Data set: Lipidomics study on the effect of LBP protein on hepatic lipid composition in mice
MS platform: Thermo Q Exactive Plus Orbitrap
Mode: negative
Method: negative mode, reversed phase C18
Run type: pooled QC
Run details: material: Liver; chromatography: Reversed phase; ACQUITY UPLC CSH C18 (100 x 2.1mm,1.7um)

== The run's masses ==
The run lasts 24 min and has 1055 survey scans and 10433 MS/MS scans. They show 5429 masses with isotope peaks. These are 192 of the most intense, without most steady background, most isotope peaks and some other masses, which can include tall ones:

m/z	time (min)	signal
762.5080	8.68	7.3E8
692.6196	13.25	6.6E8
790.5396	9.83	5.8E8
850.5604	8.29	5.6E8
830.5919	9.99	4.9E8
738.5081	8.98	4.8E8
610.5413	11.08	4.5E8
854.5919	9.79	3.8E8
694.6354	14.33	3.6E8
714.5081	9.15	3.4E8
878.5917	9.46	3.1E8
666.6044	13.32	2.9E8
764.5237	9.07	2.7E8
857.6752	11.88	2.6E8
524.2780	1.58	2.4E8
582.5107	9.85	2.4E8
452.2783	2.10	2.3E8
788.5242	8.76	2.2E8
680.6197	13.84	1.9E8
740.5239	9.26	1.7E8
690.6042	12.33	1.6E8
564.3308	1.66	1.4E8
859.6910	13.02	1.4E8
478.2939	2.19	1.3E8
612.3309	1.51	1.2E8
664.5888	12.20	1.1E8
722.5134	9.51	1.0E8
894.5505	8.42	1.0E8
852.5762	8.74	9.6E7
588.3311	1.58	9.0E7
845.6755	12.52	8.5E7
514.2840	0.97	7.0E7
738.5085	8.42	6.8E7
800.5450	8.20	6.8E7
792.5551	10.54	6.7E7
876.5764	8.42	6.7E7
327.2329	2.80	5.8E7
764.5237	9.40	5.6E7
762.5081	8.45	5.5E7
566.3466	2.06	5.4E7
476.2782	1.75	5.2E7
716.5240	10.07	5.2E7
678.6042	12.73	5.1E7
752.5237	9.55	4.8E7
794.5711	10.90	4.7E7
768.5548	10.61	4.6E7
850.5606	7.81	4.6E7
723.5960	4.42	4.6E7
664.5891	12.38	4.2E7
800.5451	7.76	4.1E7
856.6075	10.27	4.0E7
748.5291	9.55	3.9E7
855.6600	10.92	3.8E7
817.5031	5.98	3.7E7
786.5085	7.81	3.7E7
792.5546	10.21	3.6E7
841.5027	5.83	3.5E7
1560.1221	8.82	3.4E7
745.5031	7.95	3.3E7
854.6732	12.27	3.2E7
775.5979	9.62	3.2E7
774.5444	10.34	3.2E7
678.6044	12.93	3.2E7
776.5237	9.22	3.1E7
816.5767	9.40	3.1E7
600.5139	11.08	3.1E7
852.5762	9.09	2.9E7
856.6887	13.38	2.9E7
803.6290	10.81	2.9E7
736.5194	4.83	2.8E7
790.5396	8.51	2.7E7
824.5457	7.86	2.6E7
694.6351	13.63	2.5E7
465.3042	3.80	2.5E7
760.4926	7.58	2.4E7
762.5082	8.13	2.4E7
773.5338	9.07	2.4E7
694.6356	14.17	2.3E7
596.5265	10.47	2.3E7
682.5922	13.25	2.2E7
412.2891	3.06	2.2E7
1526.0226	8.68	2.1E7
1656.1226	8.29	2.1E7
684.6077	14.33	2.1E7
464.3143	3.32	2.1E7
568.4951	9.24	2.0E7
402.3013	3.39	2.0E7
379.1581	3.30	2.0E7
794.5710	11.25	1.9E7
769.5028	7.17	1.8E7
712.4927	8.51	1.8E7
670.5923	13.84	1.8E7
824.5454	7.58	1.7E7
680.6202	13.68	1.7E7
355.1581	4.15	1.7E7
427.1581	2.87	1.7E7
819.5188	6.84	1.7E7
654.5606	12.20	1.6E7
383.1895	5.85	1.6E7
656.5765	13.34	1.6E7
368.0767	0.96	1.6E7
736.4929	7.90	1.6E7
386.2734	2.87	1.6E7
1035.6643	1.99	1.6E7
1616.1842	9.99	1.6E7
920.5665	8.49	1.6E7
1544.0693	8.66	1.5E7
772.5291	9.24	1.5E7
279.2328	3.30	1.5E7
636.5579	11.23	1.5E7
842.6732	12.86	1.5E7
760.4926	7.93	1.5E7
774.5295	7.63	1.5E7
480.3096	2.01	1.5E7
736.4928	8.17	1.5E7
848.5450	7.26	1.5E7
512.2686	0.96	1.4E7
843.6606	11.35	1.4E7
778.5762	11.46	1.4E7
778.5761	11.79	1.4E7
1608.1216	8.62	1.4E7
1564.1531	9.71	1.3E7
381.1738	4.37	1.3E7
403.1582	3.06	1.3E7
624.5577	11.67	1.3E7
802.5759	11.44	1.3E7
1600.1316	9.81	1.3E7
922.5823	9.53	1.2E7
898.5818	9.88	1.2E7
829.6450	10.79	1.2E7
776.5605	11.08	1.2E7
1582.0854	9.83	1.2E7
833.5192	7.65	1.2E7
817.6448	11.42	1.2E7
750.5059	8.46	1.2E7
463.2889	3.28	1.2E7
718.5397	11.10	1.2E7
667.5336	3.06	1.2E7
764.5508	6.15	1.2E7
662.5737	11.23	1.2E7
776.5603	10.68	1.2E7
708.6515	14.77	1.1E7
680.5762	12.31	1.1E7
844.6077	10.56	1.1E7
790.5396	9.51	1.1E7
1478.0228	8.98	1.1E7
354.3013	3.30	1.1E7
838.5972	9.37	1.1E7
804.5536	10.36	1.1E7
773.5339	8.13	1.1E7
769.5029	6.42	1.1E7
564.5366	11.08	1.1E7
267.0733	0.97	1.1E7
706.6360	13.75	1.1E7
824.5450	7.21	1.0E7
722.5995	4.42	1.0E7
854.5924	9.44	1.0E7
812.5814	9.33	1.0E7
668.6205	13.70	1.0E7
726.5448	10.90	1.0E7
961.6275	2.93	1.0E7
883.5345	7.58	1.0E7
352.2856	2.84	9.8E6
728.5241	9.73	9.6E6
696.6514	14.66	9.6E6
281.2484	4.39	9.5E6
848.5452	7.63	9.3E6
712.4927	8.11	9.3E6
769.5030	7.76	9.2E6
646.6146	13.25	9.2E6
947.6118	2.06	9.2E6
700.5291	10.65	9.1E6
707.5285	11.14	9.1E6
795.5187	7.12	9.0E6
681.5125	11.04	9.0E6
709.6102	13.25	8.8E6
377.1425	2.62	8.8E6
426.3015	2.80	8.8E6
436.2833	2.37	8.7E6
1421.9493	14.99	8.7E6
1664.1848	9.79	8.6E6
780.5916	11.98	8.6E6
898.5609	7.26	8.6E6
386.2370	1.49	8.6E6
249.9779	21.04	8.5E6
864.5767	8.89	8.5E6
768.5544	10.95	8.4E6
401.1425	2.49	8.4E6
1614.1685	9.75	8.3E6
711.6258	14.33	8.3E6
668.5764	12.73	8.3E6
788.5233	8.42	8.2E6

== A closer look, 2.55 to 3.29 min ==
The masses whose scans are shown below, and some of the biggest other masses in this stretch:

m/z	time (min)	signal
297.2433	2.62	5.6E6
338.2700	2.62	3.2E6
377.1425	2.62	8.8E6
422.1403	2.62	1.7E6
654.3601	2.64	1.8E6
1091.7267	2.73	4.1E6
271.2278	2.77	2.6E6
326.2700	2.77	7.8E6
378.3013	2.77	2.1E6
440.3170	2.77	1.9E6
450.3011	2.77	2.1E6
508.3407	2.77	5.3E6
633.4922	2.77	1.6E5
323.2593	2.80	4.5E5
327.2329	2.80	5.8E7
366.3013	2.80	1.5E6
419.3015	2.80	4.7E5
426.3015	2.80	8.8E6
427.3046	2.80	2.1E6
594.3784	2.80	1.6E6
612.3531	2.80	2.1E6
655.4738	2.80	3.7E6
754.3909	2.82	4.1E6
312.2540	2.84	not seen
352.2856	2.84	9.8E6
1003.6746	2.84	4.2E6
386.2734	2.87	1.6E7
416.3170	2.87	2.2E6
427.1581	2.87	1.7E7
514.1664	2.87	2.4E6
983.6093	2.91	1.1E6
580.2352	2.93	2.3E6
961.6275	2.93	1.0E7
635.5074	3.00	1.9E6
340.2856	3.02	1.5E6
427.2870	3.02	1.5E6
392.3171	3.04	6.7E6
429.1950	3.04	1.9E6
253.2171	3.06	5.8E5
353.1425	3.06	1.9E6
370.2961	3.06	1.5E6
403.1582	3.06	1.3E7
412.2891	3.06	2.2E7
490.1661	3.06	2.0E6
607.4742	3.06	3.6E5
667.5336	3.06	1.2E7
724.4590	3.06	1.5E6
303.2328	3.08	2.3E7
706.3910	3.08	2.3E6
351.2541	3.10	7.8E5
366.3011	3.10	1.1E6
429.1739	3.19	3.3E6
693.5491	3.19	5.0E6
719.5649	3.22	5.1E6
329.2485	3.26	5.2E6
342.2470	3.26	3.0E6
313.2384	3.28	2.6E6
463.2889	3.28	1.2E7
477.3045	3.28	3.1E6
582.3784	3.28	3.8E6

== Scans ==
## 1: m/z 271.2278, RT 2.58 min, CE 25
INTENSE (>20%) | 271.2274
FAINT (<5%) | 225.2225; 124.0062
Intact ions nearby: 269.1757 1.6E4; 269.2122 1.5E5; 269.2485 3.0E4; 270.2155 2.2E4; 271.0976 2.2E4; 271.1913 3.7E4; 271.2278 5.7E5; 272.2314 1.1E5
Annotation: The ion is C16H31O3-. A better scan would help confirm this.

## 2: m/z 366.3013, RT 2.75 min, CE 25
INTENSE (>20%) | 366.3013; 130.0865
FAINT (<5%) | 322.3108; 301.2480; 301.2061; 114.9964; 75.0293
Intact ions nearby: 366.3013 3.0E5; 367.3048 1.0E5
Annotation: Likely the lipid FA 16:1 amide of leucine (C22H41NO3, [M-H]-).
Peak formulas, by exact mass:
- 366.3013 = C22H40NO3- precursor
- 322.3108 = C21H40NO-
- 130.0865 = C6H12NO2-

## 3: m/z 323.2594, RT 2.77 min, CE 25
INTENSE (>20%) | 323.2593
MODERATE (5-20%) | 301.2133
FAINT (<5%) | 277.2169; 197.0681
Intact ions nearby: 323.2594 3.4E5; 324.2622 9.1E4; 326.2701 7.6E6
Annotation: Tentative composition C20H35O3-. A better scan would help confirm this.

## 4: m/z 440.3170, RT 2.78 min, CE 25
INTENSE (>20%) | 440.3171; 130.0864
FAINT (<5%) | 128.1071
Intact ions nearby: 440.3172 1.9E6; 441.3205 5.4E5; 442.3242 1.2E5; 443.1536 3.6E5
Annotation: Tentatively the lipid FA 22:6 amide of leucine (C28H43NO3, [M-H]-). A better scan would help confirm this.
Peak formulas, by exact mass:
- 440.3171 = C28H42NO3- precursor
- 130.0864 = C6H12NO2-

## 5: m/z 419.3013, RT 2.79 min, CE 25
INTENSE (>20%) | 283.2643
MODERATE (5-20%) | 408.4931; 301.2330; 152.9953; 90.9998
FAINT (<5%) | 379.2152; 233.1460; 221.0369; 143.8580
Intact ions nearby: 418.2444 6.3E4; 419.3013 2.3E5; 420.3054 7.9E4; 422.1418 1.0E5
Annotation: Tentative composition C22H43O7-. A better scan would help confirm this.
Peak formulas, by exact mass:
- 283.2643 = C18H35O2-

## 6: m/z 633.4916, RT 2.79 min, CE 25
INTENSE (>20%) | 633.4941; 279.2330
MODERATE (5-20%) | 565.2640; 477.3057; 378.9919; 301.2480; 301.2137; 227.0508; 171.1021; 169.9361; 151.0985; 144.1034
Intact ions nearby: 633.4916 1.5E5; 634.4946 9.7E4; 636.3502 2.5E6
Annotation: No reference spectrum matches. No confident formula.

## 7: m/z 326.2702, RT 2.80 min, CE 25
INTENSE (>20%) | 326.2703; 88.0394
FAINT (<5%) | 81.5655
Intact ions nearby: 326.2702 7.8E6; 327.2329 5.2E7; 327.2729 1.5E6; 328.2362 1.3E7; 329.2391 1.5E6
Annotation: [M-H]- of C19H37NO3; a weak lead is Ala-C16:0, CCCCCCCCCCCCCCCC(=O)NC(C)C(=O)O or something close to it. Class: Carboxylic acids and derivatives.
Peak formulas, by exact mass:
- 326.2703 = C19H36NO3- precursor
- 88.0394 = C3H6NO2-

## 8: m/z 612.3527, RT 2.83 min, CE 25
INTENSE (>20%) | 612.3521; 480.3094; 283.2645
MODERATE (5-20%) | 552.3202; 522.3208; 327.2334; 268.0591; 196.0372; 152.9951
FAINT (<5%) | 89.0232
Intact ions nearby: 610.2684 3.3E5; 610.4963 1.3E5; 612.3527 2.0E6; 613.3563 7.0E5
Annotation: Tentative composition C28H55NO11P-. This ion alone may not settle the call.
Peak formulas, by exact mass:
- 612.3521 = C28H55NO11P- precursor
- 522.3208 = C25H49NO8P-
- 480.3094 = C23H47NO7P-
- 327.2334 = C22H31O2-
- 283.2645 = C18H35O2-
- 268.0591 = C8H15NO7P-
- 196.0372 = C5H11NO5P-
- 152.9951 = C3H6O5P-

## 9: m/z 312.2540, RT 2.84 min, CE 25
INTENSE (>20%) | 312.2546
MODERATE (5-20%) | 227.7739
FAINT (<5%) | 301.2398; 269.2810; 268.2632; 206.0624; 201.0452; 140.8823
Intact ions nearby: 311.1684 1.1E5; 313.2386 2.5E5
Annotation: Tentative composition C18H34NO3-. A better scan would help confirm this.

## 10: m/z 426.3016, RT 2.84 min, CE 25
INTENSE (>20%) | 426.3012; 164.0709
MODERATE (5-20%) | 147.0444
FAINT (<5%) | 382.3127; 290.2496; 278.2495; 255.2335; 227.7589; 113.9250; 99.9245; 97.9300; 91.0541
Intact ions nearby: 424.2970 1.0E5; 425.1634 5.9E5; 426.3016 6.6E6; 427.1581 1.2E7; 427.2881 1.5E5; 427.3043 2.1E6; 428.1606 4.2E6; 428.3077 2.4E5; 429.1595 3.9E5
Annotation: Tentatively the lipid FA 18:2 amide of phenylalanine (C27H41NO3, [M-H]-).
Peak formulas, by exact mass:
- 426.3012 = C27H40NO3- precursor
- 290.2496 = C19H32NO-
- 278.2495 = C18H32NO-
- 255.2335 = C16H31O2-
- 164.0709 = C9H10NO2-
- 147.0444 = C9H7O2-

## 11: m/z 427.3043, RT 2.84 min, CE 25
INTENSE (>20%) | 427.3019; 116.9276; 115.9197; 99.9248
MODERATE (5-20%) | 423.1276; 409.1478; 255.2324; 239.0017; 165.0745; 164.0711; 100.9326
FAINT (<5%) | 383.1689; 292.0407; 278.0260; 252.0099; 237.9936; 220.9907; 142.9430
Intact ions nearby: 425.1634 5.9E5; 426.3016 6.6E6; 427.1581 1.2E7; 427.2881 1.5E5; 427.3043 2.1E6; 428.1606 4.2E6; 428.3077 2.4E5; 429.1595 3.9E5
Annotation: The ion is C27H40NO3-. The selected precursor is its M+1 isotope peak. The spectrum may be mixed.

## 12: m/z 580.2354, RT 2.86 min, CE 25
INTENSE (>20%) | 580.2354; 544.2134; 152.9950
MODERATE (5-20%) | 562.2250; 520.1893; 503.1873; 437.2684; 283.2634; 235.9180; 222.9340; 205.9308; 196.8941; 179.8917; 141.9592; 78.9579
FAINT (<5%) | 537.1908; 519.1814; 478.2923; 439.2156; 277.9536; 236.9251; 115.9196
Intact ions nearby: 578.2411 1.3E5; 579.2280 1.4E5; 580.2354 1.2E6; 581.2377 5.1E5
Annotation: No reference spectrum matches. No confident formula. Mass differences fit H2O to 562.2250, 2 H2O to 544.2134, C2H8NO4P to 439.2156.

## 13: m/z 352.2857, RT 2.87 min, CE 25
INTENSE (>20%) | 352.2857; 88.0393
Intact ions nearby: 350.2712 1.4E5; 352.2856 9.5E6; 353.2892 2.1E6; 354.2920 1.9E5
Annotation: C21H38NO3-; most likely C21H39NO3 as [M-H]-. No structure assigned.

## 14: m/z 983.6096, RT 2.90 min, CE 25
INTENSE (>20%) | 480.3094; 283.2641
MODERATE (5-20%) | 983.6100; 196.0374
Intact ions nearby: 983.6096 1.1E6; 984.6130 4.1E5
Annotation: Tentative composition C46H94N2NaO14P2-. This ion alone may not settle the call.
Peak formulas, by exact mass:
- 983.6100 = C46H94N2NaO14P2- precursor
- 283.2641 = C18H35O2-

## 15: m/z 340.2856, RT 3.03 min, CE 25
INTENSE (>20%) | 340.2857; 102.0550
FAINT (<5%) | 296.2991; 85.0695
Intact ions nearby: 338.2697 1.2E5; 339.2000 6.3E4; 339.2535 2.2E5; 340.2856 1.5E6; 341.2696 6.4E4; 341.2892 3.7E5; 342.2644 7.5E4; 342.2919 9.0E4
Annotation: Tentative composition C20H38NO3-.
Peak formulas, by exact mass:
- 340.2857 = C20H38NO3- precursor
- 102.0550 = C4H8NO2-

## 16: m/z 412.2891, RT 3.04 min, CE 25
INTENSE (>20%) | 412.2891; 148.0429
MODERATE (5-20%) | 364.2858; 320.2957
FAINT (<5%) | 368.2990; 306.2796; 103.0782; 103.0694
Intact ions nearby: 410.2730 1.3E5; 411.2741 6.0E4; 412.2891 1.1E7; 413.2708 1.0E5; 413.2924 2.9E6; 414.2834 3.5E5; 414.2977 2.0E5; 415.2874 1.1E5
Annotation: Tentatively the lipid FA 18:1 amide of methionine (C23H43NO3S, [M-H]-).
Peak formulas, by exact mass:
- 412.2891 = C23H42NO3S- precursor
- 368.2990 = C22H42NOS-
- 364.2858 = C22H38NO3-
- 320.2957 = C21H38NO-
- 306.2796 = C20H36NO-
- 148.0429 = C5H10NO2S-

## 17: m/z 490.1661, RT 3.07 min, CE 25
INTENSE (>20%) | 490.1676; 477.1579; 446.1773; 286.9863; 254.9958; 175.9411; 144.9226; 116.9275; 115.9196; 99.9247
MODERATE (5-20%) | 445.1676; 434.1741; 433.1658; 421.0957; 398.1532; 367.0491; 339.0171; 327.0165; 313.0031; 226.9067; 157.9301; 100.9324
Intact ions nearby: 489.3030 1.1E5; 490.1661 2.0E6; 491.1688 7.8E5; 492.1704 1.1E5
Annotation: Probably not a sample metabolite as such: iron adduct ion, FeC16H38N2O9S-.

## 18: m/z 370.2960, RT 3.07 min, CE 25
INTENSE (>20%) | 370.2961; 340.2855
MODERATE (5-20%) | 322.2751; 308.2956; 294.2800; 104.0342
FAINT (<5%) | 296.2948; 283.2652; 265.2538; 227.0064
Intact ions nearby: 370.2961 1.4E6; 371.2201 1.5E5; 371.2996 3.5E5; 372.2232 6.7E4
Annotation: Likely Ser-C18:0, CCCCCCCCCCCCCCCCCC(=O)NC(CO)C(=O)O or a close isomer (C21H41NO4, [M-H]-). Class: Carboxylic acids and derivatives.
Peak formulas, by exact mass:
- 370.2961 = C21H40NO4- precursor
- 340.2855 = C20H38NO3-
- 322.2751 = C20H36NO2-
- 308.2956 = C20H38NO-
- 294.2800 = C19H36NO-
- 265.2538 = C18H33O-
- 104.0342 = C3H6NO3-

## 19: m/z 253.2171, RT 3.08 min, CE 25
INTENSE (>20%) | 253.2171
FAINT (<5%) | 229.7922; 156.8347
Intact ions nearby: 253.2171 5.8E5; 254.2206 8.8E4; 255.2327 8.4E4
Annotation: The ion is C16H29O2-. A better scan would help confirm this.

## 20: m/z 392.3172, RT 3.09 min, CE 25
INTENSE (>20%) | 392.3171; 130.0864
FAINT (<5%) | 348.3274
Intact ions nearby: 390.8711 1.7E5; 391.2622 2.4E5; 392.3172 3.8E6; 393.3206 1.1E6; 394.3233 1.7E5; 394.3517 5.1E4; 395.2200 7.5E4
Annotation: C24H42NO3-; most likely C24H43NO3 as [M-H]-. No structure assigned. Class: Carboxylic acids and derivatives. A better scan would help confirm this.
Peak formulas, by exact mass:
- 392.3171 = C24H42NO3- precursor
- 348.3274 = C23H42NO-
- 130.0864 = C6H12NO2-

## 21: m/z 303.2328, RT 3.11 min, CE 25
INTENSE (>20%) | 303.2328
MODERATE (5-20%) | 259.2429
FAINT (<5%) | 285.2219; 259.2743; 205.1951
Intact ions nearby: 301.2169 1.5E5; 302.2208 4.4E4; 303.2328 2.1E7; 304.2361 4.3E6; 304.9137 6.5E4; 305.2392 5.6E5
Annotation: C20H31O2-; most likely C20H32O2 as [M-H]-. No structure assigned. Class: Fatty Acyls.
Peak formulas, by exact mass:
- 303.2328 = C20H31O2- precursor
- 285.2219 = C20H29O-
- 259.2429 = C19H31-
- 205.1951 = C15H25-

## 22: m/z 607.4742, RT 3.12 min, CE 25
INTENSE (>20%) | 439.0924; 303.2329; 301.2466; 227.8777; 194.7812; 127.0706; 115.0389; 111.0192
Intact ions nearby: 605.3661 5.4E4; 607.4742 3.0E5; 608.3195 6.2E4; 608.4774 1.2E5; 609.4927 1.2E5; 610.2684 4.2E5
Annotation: Elutes with scan 21, and together they fit one molecule, C20H32O2, as [M-H]- there and [2M-H]- here. That would make the ion C40H63O4-.

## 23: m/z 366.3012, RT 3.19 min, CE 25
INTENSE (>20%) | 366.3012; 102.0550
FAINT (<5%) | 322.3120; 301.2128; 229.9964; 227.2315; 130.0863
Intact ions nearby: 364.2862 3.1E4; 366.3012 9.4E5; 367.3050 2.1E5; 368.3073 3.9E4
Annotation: Tentative composition C22H40NO3-. This ion alone may not settle the call.
Peak formulas, by exact mass:
- 366.3012 = C22H40NO3- precursor
- 322.3120 = C21H40NO-
- 102.0550 = C4H8NO2-

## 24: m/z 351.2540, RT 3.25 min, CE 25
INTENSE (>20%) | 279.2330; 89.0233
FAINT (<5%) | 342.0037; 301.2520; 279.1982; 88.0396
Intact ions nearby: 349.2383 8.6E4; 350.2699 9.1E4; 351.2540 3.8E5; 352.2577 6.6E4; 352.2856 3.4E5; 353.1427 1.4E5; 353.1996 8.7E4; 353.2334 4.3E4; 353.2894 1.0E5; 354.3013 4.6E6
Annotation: Tentative composition C21H35O4-.
Peak formulas, by exact mass:
- 279.2330 = C18H31O2-

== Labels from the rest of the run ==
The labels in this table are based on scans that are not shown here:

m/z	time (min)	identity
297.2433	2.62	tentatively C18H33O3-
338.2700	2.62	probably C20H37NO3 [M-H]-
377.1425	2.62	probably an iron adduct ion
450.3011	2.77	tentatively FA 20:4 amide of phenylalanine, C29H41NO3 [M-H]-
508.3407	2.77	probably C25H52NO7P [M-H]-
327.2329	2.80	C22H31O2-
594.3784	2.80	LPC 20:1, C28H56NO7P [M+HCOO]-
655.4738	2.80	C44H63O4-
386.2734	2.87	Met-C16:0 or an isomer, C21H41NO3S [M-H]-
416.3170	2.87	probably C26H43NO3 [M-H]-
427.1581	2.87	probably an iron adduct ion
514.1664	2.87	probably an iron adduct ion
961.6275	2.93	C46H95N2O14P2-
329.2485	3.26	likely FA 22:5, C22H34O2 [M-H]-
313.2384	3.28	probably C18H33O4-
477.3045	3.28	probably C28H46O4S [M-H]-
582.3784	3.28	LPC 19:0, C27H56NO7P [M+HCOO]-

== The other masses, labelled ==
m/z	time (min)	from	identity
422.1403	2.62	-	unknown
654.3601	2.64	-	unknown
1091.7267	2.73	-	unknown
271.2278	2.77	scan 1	probably C16H31O3-
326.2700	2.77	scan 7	tentatively Ala-C16:0 or an isomer, C19H37NO3 [M-H]-
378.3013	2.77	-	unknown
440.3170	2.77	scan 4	tentatively FA 22:6 amide of leucine, C28H43NO3 [M-H]-
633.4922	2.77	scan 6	unknown
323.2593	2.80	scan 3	tentatively C20H35O3-
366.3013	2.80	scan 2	likely FA 16:1 amide of leucine, C22H41NO3 [M-H]-
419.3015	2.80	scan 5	tentatively C22H43O7-
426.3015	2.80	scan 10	tentatively FA 18:2 amide of phenylalanine, C27H41NO3 [M-H]-
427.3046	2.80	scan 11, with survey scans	probably an isotope peak of 426.3015
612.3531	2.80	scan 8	tentatively C28H55NO11P-
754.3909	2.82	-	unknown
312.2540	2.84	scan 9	tentatively C18H34NO3- (not in the survey scan, so doubtful)
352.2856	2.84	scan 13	probably C21H39NO3 [M-H]-
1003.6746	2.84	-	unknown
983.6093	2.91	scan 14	tentatively C46H94N2NaO14P2-
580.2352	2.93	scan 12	unknown
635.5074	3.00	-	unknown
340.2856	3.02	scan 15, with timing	C20H38NO3-, probably an in-source fragment of the molecule that gives 370.2961 (likely Ser-C18:0 or an isomer)
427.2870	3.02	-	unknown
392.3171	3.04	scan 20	probably C24H43NO3 [M-H]-
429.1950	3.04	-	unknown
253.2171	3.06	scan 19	probably C16H29O2-
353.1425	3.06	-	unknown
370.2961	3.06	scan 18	likely Ser-C18:0 or an isomer, C21H41NO4 [M-H]-
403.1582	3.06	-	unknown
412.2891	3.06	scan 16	tentatively FA 18:1 amide of methionine, C23H43NO3S [M-H]-
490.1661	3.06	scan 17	probably an iron adduct ion
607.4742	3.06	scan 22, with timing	probably [2M-H]- of the molecule that gives 303.2328 (C20H32O2)
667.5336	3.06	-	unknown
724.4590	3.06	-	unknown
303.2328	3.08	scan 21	probably C20H32O2 [M-H]-
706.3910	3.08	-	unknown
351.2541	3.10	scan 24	tentatively C21H35O4-
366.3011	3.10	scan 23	tentatively C22H40NO3-
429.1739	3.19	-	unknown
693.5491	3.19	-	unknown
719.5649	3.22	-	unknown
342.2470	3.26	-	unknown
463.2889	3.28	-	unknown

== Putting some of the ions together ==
- At 3.06 min, 2 masses probably come from one molecule, likely Ser-C18:0 or an isomer (C21H41NO4): 370.2961 [M-H]- and 340.2856 fragment.
- At 3.08 min, 2 masses probably come from one molecule, C20H32O2: 303.2328 [M-H]- and 607.4742 [2M-H]-.